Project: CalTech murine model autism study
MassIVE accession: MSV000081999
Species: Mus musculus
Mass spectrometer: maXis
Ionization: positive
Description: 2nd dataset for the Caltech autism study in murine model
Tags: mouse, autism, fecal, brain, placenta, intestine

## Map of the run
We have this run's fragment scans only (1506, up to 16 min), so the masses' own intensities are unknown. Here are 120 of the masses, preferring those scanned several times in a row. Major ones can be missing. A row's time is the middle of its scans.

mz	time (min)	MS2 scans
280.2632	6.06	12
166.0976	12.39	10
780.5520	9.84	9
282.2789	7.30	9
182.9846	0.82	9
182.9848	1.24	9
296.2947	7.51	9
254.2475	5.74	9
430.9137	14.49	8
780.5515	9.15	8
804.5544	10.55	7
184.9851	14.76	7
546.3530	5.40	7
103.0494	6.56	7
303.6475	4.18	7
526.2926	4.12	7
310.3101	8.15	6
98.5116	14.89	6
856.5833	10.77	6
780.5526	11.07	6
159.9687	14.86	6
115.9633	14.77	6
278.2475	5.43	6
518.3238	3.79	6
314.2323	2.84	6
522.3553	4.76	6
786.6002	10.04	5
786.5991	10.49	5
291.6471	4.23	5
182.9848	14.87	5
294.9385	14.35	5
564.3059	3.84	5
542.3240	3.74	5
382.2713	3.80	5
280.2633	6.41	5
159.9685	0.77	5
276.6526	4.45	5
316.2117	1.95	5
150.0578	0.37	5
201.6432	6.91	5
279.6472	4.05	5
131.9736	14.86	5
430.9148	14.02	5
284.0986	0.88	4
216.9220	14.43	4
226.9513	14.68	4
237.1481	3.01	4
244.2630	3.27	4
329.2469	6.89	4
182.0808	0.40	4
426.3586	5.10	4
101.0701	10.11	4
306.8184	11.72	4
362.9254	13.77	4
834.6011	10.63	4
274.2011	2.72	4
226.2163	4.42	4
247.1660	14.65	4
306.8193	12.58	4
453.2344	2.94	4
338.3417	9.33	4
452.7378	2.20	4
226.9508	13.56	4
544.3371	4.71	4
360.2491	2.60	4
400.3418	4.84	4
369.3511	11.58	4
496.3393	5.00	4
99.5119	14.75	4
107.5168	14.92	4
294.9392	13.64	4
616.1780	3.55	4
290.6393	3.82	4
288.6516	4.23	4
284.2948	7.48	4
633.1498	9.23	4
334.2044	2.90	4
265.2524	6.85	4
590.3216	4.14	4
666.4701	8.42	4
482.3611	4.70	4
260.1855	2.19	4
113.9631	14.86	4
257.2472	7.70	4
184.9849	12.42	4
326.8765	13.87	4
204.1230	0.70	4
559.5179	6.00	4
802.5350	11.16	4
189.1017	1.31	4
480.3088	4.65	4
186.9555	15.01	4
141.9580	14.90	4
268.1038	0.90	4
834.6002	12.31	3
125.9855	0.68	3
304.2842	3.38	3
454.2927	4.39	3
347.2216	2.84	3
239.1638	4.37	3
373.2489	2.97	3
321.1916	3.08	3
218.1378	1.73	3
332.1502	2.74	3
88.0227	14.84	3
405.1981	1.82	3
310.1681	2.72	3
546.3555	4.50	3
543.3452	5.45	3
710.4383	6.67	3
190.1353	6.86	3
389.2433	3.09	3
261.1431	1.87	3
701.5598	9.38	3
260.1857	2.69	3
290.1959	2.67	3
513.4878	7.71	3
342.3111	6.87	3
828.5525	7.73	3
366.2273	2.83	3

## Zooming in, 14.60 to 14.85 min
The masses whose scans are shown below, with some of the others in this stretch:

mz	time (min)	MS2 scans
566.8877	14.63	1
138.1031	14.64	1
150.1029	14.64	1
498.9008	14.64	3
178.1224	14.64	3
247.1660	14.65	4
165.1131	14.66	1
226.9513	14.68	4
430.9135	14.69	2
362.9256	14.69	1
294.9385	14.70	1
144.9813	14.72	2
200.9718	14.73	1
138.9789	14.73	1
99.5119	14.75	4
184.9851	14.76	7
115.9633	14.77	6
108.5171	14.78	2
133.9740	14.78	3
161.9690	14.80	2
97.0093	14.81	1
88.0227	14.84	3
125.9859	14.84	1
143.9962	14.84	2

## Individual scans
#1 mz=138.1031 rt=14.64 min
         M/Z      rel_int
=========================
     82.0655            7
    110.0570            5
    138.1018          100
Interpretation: Tentative composition C7H12N3+. This scan alone may not settle the call.
Annotated peaks:
  82.0655 C5H8N+ (C2H4N2 lost)
  138.1018 C7H12N3+ precursor

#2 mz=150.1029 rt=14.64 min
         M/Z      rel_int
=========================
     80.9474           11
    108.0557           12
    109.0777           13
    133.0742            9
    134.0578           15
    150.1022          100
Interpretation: Tentative composition C8H12N3+. This scan alone may not settle the call.

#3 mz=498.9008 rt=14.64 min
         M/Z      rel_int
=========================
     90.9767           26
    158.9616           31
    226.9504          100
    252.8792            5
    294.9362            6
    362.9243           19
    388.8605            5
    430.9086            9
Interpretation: Reads as salt cluster ion.

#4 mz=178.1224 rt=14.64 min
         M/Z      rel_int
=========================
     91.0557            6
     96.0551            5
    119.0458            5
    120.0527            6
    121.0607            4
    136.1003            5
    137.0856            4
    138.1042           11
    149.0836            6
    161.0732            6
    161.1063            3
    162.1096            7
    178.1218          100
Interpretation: Ion C11H16NO+, likely [M+H]+ of C11H15NO; structure open.

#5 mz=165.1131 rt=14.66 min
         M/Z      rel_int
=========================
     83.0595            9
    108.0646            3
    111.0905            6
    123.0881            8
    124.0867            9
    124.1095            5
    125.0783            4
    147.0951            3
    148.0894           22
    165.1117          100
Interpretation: Ion formula C8H13N4+; adduct and structure open. This scan alone may not settle the call.

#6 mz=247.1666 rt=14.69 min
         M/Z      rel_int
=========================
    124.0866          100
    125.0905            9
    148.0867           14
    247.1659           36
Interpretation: Tentative composition C12H19N6+. This scan alone may not settle the call.
Annotated peaks:
  124.0866 C6H10N3+ (C6H9N3 lost)
  148.0867 C8H10N3+ (C4H9N3 lost)
  247.1659 C12H19N6+ precursor

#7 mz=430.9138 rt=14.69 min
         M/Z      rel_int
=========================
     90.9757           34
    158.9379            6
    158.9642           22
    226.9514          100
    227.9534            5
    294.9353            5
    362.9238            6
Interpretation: Reads as salt cluster ion.

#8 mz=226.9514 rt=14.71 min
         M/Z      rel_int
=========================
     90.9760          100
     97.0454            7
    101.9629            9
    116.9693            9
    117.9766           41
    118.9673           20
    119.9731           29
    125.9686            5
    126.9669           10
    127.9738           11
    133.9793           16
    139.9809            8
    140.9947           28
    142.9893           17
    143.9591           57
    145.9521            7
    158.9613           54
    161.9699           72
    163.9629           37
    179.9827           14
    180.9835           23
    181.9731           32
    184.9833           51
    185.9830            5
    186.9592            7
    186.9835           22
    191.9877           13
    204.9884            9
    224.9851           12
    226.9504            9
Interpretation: Reads as salt cluster ion.

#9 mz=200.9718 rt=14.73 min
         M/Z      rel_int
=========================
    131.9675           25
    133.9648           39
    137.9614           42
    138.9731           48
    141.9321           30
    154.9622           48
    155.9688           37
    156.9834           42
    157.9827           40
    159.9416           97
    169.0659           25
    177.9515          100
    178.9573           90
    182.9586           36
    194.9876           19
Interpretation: Reads as inorganic or metal-containing ion.

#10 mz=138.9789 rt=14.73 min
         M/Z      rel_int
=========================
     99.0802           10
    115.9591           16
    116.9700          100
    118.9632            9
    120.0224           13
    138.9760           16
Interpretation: Reads as inorganic or metal-containing ion.

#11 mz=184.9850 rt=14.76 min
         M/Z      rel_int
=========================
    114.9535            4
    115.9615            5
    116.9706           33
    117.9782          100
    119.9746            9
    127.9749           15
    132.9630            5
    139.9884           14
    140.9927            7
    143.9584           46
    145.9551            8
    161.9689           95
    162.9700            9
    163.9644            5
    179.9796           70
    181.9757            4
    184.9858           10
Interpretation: Reads as inorganic or metal-containing ion.

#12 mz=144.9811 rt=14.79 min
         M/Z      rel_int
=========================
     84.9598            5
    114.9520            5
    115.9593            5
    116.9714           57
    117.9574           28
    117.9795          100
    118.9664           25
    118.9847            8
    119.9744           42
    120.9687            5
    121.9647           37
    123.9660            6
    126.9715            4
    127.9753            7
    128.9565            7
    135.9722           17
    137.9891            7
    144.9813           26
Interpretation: Reads as inorganic or metal-containing ion.

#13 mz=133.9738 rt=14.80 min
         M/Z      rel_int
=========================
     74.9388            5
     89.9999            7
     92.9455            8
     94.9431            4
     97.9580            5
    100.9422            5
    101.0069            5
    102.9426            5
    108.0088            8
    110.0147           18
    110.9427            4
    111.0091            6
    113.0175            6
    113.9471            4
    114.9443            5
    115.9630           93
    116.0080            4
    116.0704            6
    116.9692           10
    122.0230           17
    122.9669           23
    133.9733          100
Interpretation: Reads as inorganic or metal-containing ion.

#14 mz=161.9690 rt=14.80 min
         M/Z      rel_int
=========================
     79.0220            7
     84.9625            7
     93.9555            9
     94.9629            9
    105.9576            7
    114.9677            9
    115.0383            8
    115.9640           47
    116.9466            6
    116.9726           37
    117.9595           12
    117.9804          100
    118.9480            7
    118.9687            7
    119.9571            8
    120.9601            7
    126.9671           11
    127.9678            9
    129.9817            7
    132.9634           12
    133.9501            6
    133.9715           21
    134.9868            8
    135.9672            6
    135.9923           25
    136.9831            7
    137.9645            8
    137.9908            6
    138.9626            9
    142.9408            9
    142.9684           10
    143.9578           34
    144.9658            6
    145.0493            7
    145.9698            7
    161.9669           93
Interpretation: Reads as inorganic or metal-containing ion.

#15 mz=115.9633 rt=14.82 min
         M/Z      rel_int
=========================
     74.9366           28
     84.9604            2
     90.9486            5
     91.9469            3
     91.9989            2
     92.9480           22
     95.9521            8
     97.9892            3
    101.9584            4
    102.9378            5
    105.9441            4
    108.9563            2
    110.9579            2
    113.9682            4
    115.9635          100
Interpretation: Reads as inorganic or metal-containing ion.

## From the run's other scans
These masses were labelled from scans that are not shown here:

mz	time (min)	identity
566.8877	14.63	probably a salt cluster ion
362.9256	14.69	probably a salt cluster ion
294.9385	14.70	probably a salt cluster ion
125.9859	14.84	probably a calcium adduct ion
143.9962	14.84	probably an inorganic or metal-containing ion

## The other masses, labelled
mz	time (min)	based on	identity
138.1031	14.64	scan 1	tentatively C7H12N3+
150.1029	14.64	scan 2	tentatively C8H12N3+
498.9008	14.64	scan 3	probably a salt cluster ion
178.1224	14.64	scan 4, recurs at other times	probably C11H15NO [M+H]+ (perhaps background, or a peak's tail)
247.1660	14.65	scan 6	tentatively C12H19N6+
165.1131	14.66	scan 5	probably C8H13N4+
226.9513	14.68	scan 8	probably a salt cluster ion
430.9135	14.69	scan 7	probably a salt cluster ion
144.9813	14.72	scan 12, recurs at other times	probably an inorganic or metal-containing ion (perhaps background, or a peak's tail)
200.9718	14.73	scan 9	probably an inorganic or metal-containing ion
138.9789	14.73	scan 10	probably an inorganic or metal-containing ion
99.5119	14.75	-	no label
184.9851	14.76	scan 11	probably an inorganic or metal-containing ion
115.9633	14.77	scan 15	probably an inorganic or metal-containing ion
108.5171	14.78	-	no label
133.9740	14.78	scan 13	probably an inorganic or metal-containing ion
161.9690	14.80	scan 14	probably an inorganic or metal-containing ion
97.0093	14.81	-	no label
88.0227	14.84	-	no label